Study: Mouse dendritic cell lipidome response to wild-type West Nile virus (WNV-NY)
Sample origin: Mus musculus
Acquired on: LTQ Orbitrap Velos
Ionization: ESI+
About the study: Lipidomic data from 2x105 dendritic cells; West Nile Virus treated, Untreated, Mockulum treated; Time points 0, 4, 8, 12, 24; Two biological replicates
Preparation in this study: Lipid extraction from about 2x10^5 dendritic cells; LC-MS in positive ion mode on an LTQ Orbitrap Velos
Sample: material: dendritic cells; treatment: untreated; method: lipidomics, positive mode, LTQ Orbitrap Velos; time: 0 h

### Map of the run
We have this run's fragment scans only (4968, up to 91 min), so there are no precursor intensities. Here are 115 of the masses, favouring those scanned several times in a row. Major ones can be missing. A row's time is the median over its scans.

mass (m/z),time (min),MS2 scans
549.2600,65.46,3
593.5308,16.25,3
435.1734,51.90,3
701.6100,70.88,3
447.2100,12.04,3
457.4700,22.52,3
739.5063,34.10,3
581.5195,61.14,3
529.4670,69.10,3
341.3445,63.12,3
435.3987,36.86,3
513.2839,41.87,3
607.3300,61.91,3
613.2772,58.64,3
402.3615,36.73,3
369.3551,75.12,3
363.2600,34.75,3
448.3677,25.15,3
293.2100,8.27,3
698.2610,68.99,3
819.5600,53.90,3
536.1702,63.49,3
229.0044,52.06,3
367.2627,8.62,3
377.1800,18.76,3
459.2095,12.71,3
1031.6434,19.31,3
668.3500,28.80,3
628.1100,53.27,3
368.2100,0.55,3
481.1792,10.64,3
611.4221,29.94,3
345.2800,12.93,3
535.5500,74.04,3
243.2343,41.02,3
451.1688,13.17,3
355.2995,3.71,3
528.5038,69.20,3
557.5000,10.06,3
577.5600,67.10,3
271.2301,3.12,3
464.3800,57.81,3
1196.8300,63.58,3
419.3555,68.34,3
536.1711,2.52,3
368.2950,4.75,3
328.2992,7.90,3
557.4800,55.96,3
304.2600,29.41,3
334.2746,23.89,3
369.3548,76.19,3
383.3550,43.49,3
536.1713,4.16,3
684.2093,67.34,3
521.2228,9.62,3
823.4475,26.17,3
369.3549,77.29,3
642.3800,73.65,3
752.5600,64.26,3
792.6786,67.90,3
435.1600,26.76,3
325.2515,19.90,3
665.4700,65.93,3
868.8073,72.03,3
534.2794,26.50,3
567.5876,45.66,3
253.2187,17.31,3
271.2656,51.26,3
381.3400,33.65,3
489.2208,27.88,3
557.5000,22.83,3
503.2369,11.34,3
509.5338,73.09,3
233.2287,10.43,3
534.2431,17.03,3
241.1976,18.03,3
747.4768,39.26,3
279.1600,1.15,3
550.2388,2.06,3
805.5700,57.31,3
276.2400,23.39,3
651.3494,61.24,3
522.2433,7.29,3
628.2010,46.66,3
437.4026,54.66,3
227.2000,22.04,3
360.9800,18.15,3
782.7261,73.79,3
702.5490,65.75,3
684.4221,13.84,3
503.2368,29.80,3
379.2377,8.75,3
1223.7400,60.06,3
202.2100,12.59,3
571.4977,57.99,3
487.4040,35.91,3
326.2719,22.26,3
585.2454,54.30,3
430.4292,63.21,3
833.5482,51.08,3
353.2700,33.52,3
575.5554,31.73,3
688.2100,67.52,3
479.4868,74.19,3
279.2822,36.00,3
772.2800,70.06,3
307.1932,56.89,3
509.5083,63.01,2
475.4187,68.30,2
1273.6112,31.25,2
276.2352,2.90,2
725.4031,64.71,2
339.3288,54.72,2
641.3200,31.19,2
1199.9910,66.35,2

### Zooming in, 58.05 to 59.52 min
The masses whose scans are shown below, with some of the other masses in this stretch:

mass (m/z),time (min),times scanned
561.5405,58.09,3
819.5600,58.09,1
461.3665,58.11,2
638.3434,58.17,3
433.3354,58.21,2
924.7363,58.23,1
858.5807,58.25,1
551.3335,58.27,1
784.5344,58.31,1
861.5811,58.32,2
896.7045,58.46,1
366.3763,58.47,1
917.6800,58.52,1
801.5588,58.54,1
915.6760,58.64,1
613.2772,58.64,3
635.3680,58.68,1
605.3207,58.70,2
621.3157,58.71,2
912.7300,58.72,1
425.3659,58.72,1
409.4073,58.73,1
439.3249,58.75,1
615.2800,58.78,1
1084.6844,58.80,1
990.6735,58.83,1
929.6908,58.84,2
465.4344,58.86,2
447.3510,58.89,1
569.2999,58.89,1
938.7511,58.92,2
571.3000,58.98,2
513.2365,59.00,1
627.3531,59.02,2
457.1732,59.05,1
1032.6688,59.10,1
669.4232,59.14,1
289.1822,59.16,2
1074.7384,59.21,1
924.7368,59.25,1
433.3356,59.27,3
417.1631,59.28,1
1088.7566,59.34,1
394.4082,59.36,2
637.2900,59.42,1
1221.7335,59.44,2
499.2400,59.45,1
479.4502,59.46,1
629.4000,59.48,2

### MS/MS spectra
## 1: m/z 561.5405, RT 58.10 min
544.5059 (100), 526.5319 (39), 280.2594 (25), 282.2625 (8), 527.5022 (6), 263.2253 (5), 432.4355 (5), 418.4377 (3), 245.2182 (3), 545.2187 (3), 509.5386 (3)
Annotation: Ion formula probably C36H69N2O2+. A better scan would help confirm this.

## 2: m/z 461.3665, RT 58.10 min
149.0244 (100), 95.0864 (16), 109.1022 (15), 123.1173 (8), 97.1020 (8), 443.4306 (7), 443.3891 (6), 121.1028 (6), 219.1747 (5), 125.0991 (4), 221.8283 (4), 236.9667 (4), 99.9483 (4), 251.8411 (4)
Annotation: C29H49O4+; most likely C29H48O4 as [M+H]+. No structure assigned. Confidence 0.88. Class: Benzene and substituted derivatives.
Ranked candidates for C29H48O4 [M+H]+:
- 1-O-decyl 2-O-undecyl benzene-1,2-dicarboxylate, CCCCCCCCCCCOC(=O)c1ccccc1C(=O)OCCCCCCCCCC 0.19
- 2-henicosoxycarbonylbenzoic acid, CCCCCCCCCCCCCCCCCCCCCOC(=O)c1ccccc1C(=O)O 0.07
- 1-O-decyl 2-O-(9-methyldecyl) benzene-1,2-dicarboxylate, CCCCCCCCCCOC(=O)c1ccccc1C(=O)OCCCCCCCCC(C)C 0.03
- other 0.71
Peak assignments:
- 149.0244 C8H5O3+
- 123.1173 C9H15+
- 121.1028 C9H13+
- 109.1022 C8H13+
- 97.1020 C7H13+
- 95.0864 C7H11+

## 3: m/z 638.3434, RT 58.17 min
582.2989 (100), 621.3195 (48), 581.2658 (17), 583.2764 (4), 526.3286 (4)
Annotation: Ion formula probably C33H54NO7P2+. This ion alone may not settle the call. Some main peaks are unassigned, so the spectrum may be mixed.

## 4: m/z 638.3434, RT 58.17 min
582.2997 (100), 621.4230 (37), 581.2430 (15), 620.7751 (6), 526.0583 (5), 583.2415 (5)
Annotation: Ion formula probably C33H54NO7P2+. This ion alone may not settle the call. Some main peaks are unassigned, so the spectrum may be mixed.

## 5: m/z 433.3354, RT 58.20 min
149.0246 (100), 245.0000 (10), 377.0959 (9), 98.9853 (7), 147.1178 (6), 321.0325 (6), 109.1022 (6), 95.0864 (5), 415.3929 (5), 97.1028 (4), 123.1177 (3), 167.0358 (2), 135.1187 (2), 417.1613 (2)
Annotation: Ranked ion formulas (unconfirmed): C27H45O4+, score 0.52. Top candidate: [M+H]+ of C27H44O4. If C27H45O4+: assigned product ions: 149.0246 C8H5O3+, 147.1178 C11H15+, 109.1022 C8H13+, 95.0864 C7H11+.

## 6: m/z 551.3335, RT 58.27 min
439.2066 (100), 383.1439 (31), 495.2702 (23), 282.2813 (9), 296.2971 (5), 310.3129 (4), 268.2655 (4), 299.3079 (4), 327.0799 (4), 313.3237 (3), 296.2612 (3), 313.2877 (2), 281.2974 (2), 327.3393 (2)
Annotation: [M+H]+ of C34H47O4P; a weak lead is bis(2,4-ditert-butylphenyl) phenyl phosphate, CC(C)(C)c1ccc(OP(=O)(Oc2ccccc2)Oc2ccc(C(C)(C)C)cc2C(C)(C)C)c(C(C)(C)C)c1 or something close to it. Confidence 0.52. Class: Organic phosphoric acids and derivatives.
Ranked candidates for C34H47O4P [M+H]+:
- bis(2,4-ditert-butylphenyl) phenyl phosphate, CC(C)(C)c1ccc(OP(=O)(Oc2ccccc2)Oc2ccc(C(C)(C)C)cc2C(C)(C)C)c(C(C)(C)C)c1 0.40
- other 0.60
Peak assignments:
- 495.2702 C30H40O4P+ (loss of C4H8)
- 439.2066 C26H32O4P+ (loss of C8H16)
- 383.1439 C22H24O4P+ (loss of C12H24)

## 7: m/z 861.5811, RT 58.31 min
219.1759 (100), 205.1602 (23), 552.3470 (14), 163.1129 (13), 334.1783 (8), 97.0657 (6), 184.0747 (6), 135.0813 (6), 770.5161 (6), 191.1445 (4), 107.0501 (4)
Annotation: By mass alone: 135.0813 C9H11O+, 97.0657 C6H9O+.

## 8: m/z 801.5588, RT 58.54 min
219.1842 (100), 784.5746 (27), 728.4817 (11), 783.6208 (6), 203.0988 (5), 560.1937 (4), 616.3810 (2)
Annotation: Ion formula probably C48H73N4O6+. This ion alone may not settle the call. Confidence 0.70.
Peak assignments:
- 728.4817 C45H64N2O6+•
- 219.1842 C9H23N4O2+

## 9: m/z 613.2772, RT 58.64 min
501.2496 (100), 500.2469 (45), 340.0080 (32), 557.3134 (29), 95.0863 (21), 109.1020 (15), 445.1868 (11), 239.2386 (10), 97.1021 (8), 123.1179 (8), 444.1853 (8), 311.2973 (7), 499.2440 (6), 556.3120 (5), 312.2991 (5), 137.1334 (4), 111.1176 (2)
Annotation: By mass alone: 123.1179 C9H15+, 109.1020 C8H13+, 97.1021 C7H13+, 95.0863 C7H11+.

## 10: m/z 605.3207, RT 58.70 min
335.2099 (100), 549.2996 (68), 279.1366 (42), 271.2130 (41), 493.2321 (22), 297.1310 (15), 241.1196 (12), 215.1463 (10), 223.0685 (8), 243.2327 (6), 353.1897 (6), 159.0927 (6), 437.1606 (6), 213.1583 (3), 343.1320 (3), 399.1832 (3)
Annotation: Ion formula C33H51O6P2+; adduct and structure open. A better scan would help confirm this.

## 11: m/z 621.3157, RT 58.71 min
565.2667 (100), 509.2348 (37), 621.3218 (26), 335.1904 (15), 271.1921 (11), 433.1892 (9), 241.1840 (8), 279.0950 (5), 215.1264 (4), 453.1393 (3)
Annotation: Ion formula C33H51O7P2+; adduct and structure open. A better scan would help confirm this.

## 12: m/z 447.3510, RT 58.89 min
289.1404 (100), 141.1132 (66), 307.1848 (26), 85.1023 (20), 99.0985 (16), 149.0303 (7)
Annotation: Ion formula probably C28H47O4+. This spectrum alone may not be enough to confirm it. Some main peaks are unassigned, so the spectrum may be mixed.

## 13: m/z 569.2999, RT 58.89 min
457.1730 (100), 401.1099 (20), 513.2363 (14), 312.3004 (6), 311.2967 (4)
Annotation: Ranked ion formulas (unconfirmed): C29H45O11+, score 0.54. Top candidate: [M+H]+ of C29H44O11. If C29H45O11+: peaks explained: 513.2363 C25H37O11+, 457.1730 C21H29O11+, 401.1099 C17H21O11+. Losses from the precursor: C4H8 to 513.2363.

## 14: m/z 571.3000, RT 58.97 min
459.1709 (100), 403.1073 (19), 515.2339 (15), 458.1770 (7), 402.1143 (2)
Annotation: [M+Na]+ of C27H50O7P2; a weak lead is Belfosdil, CCCCOP(=O)(CC(CCOc1ccccc1)CP(=O)(OCCCC)OCCCC)OCCCC or something close to it. Confidence 0.64. Class: Organic phosphonic acids and derivatives.
Ranked candidates for C27H50O7P2 [M+Na]+:
- Belfosdil, CCCCOP(=O)(CC(CCOc1ccccc1)CP(=O)(OCCCC)OCCCC)OCCCC 0.31
- other 0.69
Peak assignments:
- 515.2339 C23H42NaO7P2+ (loss of C4H8)
- 459.1709 C19H34NaO7P2+ (loss of C8H16)
- 403.1073 C15H26NaO7P2+ (loss of C12H24)

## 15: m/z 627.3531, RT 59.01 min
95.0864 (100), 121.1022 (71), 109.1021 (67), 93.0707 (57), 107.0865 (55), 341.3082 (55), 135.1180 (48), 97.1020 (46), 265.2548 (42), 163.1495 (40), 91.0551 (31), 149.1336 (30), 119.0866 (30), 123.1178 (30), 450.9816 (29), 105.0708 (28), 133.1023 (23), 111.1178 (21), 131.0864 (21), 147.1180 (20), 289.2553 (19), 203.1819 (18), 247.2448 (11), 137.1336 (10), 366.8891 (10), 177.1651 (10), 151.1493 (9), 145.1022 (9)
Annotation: Ranked ion formulas (unconfirmed): C43H47O4+, score 0.13. By mass alone: 163.1495 C12H19+, 151.1493 C11H19+, 149.1336 C11H17+, 147.1180 C11H15+, 145.1022 C11H13+, 137.1336 C10H17+, 135.1180 C10H15+, 133.1023 C10H13+, 131.0864 C10H11+, 123.1178 C9H15+, 121.1022 C9H13+, 119.0866 C9H11+, 111.1178 C8H15+, 109.1021 C8H13+, 107.0865 C8H11+, 105.0708 C8H9+, 97.1020 C7H13+, 95.0864 C7H11+, 93.0707 C7H9+, 91.0551 C7H7+.

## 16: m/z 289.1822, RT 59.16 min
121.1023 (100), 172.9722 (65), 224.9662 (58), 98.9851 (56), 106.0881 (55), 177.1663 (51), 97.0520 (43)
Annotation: Ion formula probably C18H25O3+.

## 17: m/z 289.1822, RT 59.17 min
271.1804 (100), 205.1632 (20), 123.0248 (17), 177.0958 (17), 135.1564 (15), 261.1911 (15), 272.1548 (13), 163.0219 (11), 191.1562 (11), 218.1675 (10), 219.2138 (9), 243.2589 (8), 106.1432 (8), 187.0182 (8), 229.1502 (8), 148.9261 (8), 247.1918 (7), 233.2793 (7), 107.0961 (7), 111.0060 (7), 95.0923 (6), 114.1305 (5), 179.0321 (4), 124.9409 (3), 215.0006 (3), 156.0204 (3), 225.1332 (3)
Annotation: Ion formula probably C18H25O3+. A better scan would help confirm this. Some main peaks are unassigned, so the spectrum may be mixed.

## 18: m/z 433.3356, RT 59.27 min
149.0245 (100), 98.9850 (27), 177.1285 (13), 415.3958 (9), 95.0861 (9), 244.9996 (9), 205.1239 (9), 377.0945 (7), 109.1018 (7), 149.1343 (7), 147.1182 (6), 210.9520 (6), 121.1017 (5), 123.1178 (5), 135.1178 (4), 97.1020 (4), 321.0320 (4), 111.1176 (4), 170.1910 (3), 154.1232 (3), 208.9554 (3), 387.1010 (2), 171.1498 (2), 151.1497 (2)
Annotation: Ion formula probably C27H45O4+. Confidence 0.51.
Peak assignments:
- 205.1239 C13H17O2+
- 177.1285 C12H17O+
- 149.1343 C11H17+
- 149.0245 C8H5O3+
- 147.1182 C11H15+
- 135.1178 C10H15+
- 123.1178 C9H15+
- 121.1017 C9H13+
- 109.1018 C8H13+
- 95.0861 C7H11+

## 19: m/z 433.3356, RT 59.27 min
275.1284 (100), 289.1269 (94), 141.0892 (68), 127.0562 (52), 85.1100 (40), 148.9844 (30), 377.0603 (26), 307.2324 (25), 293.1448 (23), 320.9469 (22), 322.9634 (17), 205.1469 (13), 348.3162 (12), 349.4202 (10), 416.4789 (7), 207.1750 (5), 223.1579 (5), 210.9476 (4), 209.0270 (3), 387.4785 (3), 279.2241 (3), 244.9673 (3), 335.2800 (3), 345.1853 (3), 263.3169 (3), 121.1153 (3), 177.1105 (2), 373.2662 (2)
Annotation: Ion formula probably C27H45O4+. A better scan would help confirm this. Some main peaks are unassigned, so the spectrum may be mixed.

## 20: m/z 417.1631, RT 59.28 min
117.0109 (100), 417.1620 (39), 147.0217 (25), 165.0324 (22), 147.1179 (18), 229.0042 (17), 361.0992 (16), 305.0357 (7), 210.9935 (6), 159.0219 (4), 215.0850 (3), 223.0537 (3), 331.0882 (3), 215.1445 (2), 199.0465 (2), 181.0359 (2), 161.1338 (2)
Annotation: [M+H]+ of C19H30O6P2; a weak lead is CC(C)(C)c1ccc(OP2OCC3(COP(O)OC3)CO2)c(C(C)(C)C)c1 or something close to it. Confidence 0.52.
Ranked candidates for C19H30O6P2 [M+H]+:
- CC(C)(C)c1ccc(OP2OCC3(COP(O)OC3)CO2)c(C(C)(C)C)c1 0.35
- CC(C)(C)c1cccc(C(C)(C)C)c1OP1OCC2(COP(O)OC2)CO1 (in silico) 0.03
- other 0.62
Peak assignments:
- 417.1620 C19H31O6P2+ precursor
- 361.0992 C15H23O6P2+ (loss of C4H8)
- 305.0357 C11H15O6P2+ (loss of C8H16)
- 229.0042 C5H11O6P2+ (loss of C14H20)
- 210.9935 C5H9O5P2+
- 159.0219 C6H8O3P+
- 147.1179 C11H15+
- 147.0217 C5H8O3P+

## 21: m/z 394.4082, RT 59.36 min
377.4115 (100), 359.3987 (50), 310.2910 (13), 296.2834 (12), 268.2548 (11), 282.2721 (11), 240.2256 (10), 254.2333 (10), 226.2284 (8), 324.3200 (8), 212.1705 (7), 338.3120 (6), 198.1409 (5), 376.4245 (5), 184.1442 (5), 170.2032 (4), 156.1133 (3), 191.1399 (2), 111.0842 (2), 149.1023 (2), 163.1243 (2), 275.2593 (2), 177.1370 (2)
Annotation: Ion formula C26H52NO+; adduct and structure open. A better scan would help confirm this. Some main peaks are unassigned, so the spectrum may be mixed.

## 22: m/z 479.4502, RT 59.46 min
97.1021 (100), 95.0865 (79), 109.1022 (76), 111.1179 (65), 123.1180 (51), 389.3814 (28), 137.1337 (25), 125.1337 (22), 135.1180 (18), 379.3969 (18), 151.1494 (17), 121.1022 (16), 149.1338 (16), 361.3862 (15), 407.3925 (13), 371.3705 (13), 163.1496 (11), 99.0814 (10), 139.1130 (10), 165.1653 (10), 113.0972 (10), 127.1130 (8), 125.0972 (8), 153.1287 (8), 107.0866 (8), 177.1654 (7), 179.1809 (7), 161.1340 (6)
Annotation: Ion formula probably C31H59O3+. Confidence 0.77.
Peak assignments:
- 407.3925 C27H51O2+ (loss of C4H8O)
- 389.3814 C27H49O+ (loss of C4H10O2)
- 379.3969 C26H51O+ (loss of C5H8O2)
- 361.3862 C26H49+ (loss of C5H10O3)
- 179.1809 C13H23+
- 177.1654 C13H21+
- 165.1653 C12H21+
- 163.1496 C12H19+
- 161.1340 C12H17+
- 153.1287 C10H17O+
- 151.1494 C11H19+
- 149.1338 C11H17+
- 139.1130 C9H15O+
- 137.1337 C10H17+
- 135.1180 C10H15+
- 127.1130 C8H15O+
- 125.1337 C9H17+
- 125.0972 C8H13O+
- 123.1180 C9H15+
- 121.1022 C9H13+
- 113.0972 C7H13O+
- 111.1179 C8H15+
- 109.1022 C8H13+
- 107.0866 C8H11+
- 99.0814 C6H11O+
- 97.1021 C7H13+
- 95.0865 C7H11+

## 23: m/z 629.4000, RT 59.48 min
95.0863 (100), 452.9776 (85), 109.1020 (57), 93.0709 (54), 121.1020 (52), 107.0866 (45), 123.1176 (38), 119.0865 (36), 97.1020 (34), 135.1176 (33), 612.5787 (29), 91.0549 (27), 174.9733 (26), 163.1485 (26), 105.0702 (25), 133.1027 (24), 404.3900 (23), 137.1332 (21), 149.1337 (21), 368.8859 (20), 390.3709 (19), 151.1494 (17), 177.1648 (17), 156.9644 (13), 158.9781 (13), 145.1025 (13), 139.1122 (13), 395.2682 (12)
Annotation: By mass alone: 151.1494 C11H19+, 149.1337 C11H17+, 145.1025 C11H13+, 137.1332 C10H17+, 135.1176 C10H15+, 133.1027 C10H13+, 123.1176 C9H15+, 121.1020 C9H13+, 119.0865 C9H11+, 109.1020 C8H13+, 107.0866 C8H11+, 105.0702 C8H9+, 97.1020 C7H13+, 95.0863 C7H11+, 93.0709 C7H9+, 91.0549 C7H7+.

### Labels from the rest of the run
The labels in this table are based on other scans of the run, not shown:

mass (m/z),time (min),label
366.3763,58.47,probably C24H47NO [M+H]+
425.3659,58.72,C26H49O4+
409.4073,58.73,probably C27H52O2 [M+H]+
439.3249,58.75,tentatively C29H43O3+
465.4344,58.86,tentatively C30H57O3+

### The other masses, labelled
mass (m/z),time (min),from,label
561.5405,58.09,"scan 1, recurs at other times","tentatively C36H69N2O2+ (perhaps background, or a peak's tail)"
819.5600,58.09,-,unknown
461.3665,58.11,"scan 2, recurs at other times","probably C29H48O4 [M+H]+ (perhaps background, or a peak's tail)"
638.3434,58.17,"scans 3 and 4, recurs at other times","tentatively C33H54NO7P2+ (the spectrum may be mixed) (perhaps background, or a peak's tail)"
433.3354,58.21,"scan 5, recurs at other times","unknown (perhaps background, or a peak's tail)"
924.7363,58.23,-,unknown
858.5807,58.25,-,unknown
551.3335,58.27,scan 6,"tentatively bis(2,4-ditert-butylphenyl) phenyl phosphate or an isomer, C34H47O4P [M+H]+, usually a lab contaminant"
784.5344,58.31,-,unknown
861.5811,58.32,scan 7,unknown
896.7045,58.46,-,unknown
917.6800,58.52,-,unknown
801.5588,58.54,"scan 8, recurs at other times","tentatively C48H73N4O6+ (perhaps background, or a peak's tail)"
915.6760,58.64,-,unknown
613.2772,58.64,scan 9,unknown
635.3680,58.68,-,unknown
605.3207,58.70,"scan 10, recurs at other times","probably C33H51O6P2+ (perhaps background, or a peak's tail)"
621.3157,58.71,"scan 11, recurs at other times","probably C33H51O7P2+ (perhaps background, or a peak's tail)"
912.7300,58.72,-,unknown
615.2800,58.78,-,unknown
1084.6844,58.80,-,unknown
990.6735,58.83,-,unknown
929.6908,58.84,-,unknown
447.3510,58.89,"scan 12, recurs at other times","tentatively C28H47O4+ (the spectrum may be mixed) (perhaps background, or a peak's tail)"
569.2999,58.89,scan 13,unknown
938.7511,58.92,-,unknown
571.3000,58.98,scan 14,"tentatively Belfosdil or an isomer, C27H50O7P2 [M+Na]+"
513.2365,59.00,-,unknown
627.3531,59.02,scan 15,unknown
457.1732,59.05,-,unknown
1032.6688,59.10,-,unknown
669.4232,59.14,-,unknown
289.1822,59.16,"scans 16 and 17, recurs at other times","tentatively C18H25O3+ (perhaps background, or a peak's tail)"
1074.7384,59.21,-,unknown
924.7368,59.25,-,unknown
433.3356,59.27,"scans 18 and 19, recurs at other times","tentatively C27H45O4+ (perhaps background, or a peak's tail)"
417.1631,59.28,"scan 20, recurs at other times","tentatively CC(C)(C)c1ccc(OP2OCC3(COP(O)OC3)CO2)c(C(C)(C)C)c1 or an isomer, C19H30O6P2 [M+H]+, usually a lab contaminant (perhaps background, or a peak's tail)"
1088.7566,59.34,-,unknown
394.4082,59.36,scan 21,probably C26H52NO+ (the spectrum may be mixed)
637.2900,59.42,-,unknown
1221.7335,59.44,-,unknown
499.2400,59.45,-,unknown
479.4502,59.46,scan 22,tentatively C31H59O3+
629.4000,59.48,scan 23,unknown